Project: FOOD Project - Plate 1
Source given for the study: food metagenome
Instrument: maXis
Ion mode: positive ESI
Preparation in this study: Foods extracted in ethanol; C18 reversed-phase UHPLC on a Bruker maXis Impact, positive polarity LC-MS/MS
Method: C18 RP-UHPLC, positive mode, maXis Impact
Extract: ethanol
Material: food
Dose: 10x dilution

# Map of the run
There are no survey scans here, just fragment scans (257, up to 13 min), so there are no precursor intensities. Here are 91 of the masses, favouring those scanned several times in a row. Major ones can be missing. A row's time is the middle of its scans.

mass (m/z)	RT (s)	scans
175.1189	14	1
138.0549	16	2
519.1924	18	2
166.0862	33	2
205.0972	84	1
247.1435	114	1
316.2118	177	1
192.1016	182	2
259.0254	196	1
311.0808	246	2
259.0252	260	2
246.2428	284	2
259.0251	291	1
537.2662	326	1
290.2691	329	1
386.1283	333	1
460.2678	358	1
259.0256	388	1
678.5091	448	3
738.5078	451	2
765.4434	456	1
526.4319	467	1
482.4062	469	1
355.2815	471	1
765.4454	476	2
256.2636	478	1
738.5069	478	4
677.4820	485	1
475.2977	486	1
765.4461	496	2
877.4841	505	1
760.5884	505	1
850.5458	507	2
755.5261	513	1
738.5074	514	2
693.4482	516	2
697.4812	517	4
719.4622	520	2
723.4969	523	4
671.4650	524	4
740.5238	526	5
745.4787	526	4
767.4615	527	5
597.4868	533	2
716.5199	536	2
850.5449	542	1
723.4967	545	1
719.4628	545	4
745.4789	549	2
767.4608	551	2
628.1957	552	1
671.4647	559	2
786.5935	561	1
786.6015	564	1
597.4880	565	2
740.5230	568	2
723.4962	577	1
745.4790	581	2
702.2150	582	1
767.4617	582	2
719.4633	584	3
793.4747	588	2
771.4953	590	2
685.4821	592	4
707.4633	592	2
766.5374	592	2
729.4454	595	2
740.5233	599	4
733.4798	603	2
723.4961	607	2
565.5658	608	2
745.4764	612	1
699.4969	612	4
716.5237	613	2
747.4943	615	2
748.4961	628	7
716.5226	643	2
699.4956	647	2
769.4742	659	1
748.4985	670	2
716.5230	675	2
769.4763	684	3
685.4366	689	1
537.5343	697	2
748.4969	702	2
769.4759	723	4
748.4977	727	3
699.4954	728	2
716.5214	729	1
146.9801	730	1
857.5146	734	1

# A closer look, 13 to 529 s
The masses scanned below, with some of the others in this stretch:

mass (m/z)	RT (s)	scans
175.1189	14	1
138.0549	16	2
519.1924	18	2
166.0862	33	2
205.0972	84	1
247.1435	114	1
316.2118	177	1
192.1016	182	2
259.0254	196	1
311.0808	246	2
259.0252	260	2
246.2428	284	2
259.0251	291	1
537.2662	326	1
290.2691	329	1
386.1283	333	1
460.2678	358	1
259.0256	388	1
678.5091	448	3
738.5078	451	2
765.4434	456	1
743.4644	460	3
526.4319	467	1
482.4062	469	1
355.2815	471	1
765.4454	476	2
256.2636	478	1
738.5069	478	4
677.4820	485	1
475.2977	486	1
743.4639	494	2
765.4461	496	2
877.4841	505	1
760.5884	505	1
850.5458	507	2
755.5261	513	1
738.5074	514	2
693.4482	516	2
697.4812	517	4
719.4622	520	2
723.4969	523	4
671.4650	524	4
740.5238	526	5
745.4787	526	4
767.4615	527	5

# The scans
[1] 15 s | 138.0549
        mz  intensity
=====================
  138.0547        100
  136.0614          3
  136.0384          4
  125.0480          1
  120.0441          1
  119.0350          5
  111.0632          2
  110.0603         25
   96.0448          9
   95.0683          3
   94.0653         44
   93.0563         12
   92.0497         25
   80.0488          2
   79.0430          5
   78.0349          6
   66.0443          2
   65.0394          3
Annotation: Ion formula C7H8NO2+; adduct and structure open. Estimated probability 1.00.

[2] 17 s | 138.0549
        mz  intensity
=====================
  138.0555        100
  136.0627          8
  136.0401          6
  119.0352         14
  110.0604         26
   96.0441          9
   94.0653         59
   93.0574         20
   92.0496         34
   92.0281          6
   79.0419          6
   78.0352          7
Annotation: Ion formula C7H8NO2+; adduct and structure open. Estimated probability 1.00.

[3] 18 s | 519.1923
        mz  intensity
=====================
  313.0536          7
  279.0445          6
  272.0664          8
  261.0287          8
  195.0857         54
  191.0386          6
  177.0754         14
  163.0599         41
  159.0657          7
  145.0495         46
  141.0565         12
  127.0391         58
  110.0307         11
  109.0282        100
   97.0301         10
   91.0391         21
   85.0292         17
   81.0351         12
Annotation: Fragments: 195.0857 C7H15O6+, 127.0391 C6H7O3+, 109.0282 C6H5O2+. Likely formula C19H34O16 ([M+H]+, ion C19H35O16+). Estimated probability 0.97. Class: Organooxygen compounds.

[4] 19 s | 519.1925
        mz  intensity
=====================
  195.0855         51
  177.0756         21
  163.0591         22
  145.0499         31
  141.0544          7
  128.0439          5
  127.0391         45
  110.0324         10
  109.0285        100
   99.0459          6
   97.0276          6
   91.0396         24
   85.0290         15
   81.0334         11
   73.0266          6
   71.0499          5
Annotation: Ion formula C19H35O16+; adduct and structure open. Estimated probability 0.99.

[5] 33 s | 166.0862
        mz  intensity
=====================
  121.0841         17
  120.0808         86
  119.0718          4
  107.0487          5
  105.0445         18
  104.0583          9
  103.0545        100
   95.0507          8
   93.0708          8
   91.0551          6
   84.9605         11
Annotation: Assigned ions: 120.0808 C8H10N+, 103.0545 C8H7+, 93.0708 C7H9+, 91.0551 C7H7+. Tentative: Phenylalanine (C9H11NO2, [M+H]+), NC(Cc1ccccc1)C(=O)O, or a close isomer.

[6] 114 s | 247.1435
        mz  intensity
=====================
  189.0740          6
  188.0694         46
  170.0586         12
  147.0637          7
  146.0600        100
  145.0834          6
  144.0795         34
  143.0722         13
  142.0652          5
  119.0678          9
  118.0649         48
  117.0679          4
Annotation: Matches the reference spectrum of Hypaphorine. Formula C14H18N2O2, ion [M+H]+, structure [O-]C(=O)C(Cc1c[nH]c2ccccc12)[N+](C)(C)C.

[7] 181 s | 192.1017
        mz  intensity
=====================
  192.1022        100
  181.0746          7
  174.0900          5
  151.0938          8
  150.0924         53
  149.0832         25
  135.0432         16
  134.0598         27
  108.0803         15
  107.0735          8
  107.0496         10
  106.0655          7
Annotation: Ion formula C11H14NO2+; adduct and structure open. Estimated probability 1.00. Class: Pyridines and derivatives.

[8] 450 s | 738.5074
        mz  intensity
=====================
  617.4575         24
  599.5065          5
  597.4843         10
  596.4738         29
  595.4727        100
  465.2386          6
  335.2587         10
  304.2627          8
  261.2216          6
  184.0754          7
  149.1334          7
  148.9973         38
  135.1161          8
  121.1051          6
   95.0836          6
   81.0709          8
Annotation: Fragment formulas: 335.2587 C21H35O3+, 304.2627 C20H34NO+, 184.0754 C12H10NO+, 149.1334 C11H17+, 135.1161 C10H15+, 81.0709 C6H9+. Best ion formula, uncertain: C41H73NO8P+. Estimated probability 0.71.

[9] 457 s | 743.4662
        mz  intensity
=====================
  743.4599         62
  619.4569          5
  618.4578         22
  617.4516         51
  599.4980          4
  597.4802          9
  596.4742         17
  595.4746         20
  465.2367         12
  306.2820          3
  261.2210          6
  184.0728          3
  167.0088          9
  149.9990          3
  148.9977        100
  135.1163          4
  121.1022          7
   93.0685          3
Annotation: Fragment formulas: 595.4746 C39H63O4+, 465.2367 C23H39NaO6P+, 167.0088 C2H9NaO5P+, 148.9977 C2H7NaO4P+. Likely formula C41H69O8P ([M+Na]+, ion C41H69NaO8P+). Estimated probability 0.97.

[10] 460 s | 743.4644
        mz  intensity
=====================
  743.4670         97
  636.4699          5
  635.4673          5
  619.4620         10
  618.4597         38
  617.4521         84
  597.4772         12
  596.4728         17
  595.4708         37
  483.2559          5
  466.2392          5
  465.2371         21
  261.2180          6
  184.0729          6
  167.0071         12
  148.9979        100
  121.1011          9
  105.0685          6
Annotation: Assigned ions: 465.2371 C23H39NaO6P+, 148.9979 C2H7NaO4P+. Likely formula C41H69O8P ([M+Na]+, ion C41H69NaO8P+). Estimated probability 0.96.

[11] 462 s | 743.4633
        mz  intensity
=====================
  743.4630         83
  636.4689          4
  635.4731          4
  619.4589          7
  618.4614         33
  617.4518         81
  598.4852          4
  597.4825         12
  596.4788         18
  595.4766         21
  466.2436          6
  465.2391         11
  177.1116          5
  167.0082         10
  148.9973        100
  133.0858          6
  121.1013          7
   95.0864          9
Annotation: Likely formula C41H69O8P ([M+Na]+, ion C41H69NaO8P+). Estimated probability 0.96. Class: Glycerophospholipids.

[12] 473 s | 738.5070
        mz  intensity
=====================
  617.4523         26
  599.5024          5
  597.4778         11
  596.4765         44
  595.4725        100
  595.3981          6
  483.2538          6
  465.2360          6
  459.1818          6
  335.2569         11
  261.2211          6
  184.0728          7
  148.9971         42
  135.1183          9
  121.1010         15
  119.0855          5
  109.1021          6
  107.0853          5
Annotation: Peaks explained: 617.4523 C34H66O7P+, 483.2538 C25H40O7P+, 335.2569 C21H35O3+, 261.2211 C18H29O+, 184.0728 C5H15NO4P+, 109.1021 C8H13+. Best ion formula, uncertain: C41H73NO8P+. Estimated probability 0.71.

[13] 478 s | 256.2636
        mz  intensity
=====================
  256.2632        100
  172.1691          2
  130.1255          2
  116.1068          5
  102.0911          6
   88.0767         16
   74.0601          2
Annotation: Assigned product ions: 116.1068 C6H14NO+, 102.0911 C5H12NO+, 88.0767 C4H10NO+, 74.0601 C3H8NO+. Level 3: C16H33NO | [M+H]+ | Palmitamide or isomer | CCCCCCCCCCCCCCCC(N)=O In shorthand, FA 16:0 amide. Branching and double-bond position are not determined by this spectrum.

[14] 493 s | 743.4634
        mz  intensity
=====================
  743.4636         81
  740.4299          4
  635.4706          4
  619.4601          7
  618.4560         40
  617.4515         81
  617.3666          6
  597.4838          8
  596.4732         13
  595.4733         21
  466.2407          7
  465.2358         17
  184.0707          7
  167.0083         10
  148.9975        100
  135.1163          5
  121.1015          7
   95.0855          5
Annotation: Likely formula C41H69O8P ([M+Na]+, ion C41H69NaO8P+). Estimated probability 0.96.

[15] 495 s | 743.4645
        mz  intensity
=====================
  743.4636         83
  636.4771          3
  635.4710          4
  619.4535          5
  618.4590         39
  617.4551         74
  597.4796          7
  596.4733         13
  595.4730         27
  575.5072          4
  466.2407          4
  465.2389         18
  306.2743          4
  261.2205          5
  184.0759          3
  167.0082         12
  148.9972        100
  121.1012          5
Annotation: Fragment formulas: 635.4710 C41H63O5+, 167.0082 C2H9NaO5P+, 148.9972 C2H7NaO4P+. Likely formula C41H69O8P ([M+Na]+, ion C41H69NaO8P+). Estimated probability 0.96. Class: Glycerophospholipids.

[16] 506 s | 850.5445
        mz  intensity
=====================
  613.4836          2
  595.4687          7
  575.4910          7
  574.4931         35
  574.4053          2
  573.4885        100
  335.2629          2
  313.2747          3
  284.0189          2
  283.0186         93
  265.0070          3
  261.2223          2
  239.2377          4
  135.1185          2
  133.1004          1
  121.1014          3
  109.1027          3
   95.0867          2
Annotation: Best ion formula, uncertain: C43H81NO13P+. Estimated probability 0.80.

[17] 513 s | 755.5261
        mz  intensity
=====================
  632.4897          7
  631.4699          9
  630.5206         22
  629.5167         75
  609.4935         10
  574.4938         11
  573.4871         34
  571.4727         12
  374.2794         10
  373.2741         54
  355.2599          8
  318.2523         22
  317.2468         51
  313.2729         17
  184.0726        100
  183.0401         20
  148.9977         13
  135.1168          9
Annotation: By mass alone: 135.1168 C10H15+. No formula scored well. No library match.

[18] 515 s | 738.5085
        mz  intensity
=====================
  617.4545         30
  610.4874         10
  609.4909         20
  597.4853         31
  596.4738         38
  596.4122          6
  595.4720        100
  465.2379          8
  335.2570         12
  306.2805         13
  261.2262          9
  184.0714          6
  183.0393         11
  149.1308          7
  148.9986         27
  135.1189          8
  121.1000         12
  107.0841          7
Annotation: Best ion formula, uncertain: C41H73NO8P+. Estimated probability 0.71.

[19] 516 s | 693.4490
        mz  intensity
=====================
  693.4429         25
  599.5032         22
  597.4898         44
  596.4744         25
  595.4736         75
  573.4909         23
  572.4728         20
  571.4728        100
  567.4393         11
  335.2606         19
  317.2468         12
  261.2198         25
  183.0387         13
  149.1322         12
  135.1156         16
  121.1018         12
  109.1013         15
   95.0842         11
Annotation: Precursor loses H3PO4 to 595.4736. Likely formula C37H67O8P ([M+Na]+, ion C37H67NaO8P+). Estimated probability 0.74.
Structure candidates for C37H67O8P [M+Na]+, most likely first:
- 0.15 CCC=CCC=CCC=CCCCCCCCC(=O)OC(COC(=O)CCCCCCCCCCCCC)COP(=O)(O)OCC
- 0.05 CCCC=CCC=CCCCCCCCC(=O)OC(COC(=O)CCCCCCCC=CCCCCCC)COP(=O)(O)OCC
- 0.80 other

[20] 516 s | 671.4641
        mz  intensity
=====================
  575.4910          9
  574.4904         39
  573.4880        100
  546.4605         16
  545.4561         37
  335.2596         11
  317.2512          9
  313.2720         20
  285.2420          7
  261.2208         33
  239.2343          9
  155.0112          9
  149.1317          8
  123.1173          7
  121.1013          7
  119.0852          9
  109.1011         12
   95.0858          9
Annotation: Likely formula C37H67O8P ([M+H]+, ion C37H68O8P+). Estimated probability 0.95.

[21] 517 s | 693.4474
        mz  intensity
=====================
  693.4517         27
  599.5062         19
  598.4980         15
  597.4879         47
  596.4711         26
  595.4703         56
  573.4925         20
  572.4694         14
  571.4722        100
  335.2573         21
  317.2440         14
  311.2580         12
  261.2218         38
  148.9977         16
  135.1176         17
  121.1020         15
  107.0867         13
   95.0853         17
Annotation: [M+Na]+ of PA 34:3, C37H67O8P. This ion alone may not settle the call. Estimated probability 0.91.

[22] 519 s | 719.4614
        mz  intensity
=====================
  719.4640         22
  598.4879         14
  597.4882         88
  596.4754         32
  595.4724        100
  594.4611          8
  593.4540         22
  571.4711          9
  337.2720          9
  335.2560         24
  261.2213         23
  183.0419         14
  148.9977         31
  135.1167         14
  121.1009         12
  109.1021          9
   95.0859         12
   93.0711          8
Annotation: Peaks explained: 597.4882 C37H66NaO4+, 595.4724 C37H64NaO4+, 335.2560 C19H36NaO3+, 261.2213 C18H29O+, 148.9977 C2H7NaO4P+, 135.1167 C10H15+. Best ion formula, uncertain: C39H69NaO8P+. Estimated probability 0.68.

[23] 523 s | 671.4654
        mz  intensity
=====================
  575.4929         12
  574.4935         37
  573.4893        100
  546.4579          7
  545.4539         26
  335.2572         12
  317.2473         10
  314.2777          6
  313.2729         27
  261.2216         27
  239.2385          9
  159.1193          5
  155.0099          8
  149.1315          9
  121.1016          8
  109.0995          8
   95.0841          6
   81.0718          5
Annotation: Fragments: 573.4893 C37H65O4+, 313.2729 C19H37O3+, 261.2216 C18H29O+. Likely formula C37H67O8P ([M+H]+, ion C37H68O8P+). Estimated probability 0.96.

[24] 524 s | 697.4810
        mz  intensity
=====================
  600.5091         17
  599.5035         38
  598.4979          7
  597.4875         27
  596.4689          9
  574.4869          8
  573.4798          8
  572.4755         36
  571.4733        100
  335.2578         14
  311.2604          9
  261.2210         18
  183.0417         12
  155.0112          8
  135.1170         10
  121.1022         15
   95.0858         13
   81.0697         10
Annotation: Precursor loses H3PO4 to 599.5035. Likely formula C39H69O8P ([M+H]+, ion C39H70O8P+). Estimated probability 0.85.

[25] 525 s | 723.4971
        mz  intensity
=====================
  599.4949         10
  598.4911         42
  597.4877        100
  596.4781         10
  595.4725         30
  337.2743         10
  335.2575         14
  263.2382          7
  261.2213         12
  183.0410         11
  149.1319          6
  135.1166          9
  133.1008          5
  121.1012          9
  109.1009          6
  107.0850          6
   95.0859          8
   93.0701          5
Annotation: Likely formula C41H71O8P ([M+H]+, ion C41H72O8P+). Estimated probability 0.99.

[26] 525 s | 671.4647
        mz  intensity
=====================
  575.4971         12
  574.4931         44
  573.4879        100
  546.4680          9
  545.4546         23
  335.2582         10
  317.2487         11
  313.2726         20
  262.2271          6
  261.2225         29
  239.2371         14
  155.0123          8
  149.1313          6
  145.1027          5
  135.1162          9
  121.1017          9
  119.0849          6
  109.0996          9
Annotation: Likely formula C37H67O8P ([M+H]+, ion C37H68O8P+). Estimated probability 0.95. Class: Glycerophospholipids.

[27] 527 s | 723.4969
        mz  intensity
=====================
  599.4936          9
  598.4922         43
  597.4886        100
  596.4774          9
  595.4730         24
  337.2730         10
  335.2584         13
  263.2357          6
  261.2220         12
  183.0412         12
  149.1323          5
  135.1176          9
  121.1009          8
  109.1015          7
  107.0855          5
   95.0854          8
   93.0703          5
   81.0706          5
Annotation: Likely formula C41H71O8P ([M+H]+, ion C41H72O8P+). Estimated probability 0.99.

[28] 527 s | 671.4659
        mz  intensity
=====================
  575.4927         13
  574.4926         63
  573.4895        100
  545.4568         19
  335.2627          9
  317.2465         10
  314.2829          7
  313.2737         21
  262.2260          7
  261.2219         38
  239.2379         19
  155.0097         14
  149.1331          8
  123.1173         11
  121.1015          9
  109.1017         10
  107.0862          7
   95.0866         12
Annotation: Likely formula C37H67O8P ([M+H]+, ion C37H68O8P+). Estimated probability 0.96. Class: Glycerophospholipids.

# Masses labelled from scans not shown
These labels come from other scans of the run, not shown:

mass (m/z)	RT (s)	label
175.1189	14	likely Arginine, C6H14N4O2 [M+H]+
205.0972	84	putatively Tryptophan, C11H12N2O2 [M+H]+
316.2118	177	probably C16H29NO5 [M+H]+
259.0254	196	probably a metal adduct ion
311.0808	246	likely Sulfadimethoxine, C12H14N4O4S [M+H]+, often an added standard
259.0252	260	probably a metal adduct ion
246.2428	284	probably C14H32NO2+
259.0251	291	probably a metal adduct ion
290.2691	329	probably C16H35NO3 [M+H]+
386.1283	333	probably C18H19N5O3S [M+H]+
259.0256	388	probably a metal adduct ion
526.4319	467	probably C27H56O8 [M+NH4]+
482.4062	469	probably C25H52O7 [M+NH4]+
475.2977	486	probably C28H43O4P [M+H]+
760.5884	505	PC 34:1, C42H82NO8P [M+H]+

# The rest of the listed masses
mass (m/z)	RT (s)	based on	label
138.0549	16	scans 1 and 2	C7H8NO2+
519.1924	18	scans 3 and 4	probably C19H34O16 [M+H]+
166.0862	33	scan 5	tentatively Phenylalanine or an isomer, C9H11NO2 [M+H]+
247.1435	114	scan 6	putatively Hypaphorine, C14H18N2O2 [M+H]+
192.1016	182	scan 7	C11H14NO2+
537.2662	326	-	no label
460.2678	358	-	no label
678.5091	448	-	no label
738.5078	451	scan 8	tentatively C41H73NO8P+
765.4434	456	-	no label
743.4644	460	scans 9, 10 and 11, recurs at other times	probably C41H69O8P [M+Na]+ (perhaps background, or a peak's tail)
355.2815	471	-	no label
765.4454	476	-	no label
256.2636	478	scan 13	tentatively Palmitamide or an isomer, C16H33NO [M+H]+, usually a lab contaminant
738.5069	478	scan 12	tentatively C41H73NO8P+
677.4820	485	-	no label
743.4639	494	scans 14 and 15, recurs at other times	probably C41H69O8P [M+Na]+ (perhaps background, or a peak's tail)
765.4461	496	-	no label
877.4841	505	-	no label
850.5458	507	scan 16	tentatively C43H81NO13P+
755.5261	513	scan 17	no label
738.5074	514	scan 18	tentatively C41H73NO8P+
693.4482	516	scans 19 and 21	likely PA 34:3, C37H67O8P [M+Na]+
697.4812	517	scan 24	probably C39H69O8P [M+H]+
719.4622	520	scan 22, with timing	probably [M+Na]+ of the molecule that gives 697.4812 (C39H69O8P)
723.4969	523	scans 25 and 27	probably C41H71O8P [M+H]+
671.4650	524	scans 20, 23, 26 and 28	probably C37H67O8P [M+H]+
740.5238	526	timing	probably [M+NH4]+ of the molecule that gives 723.4969 (C41H71O8P)
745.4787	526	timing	probably [M+Na]+ of the molecule that gives 723.4969 (C41H71O8P)
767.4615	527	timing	probably [M+2Na-H]+ of the molecule that gives 723.4969 (C41H71O8P)

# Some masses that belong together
- At 517 s, 2 masses probably come from one molecule, C39H69O8P: 697.4812 [M+H]+ and 719.4622 [M+Na]+.
- At 523 s, 4 masses probably come from one molecule, C41H71O8P: 723.4969 [M+H]+, 745.4787 [M+Na]+, 740.5238 [M+NH4]+ and 767.4615 [M+2Na-H]+.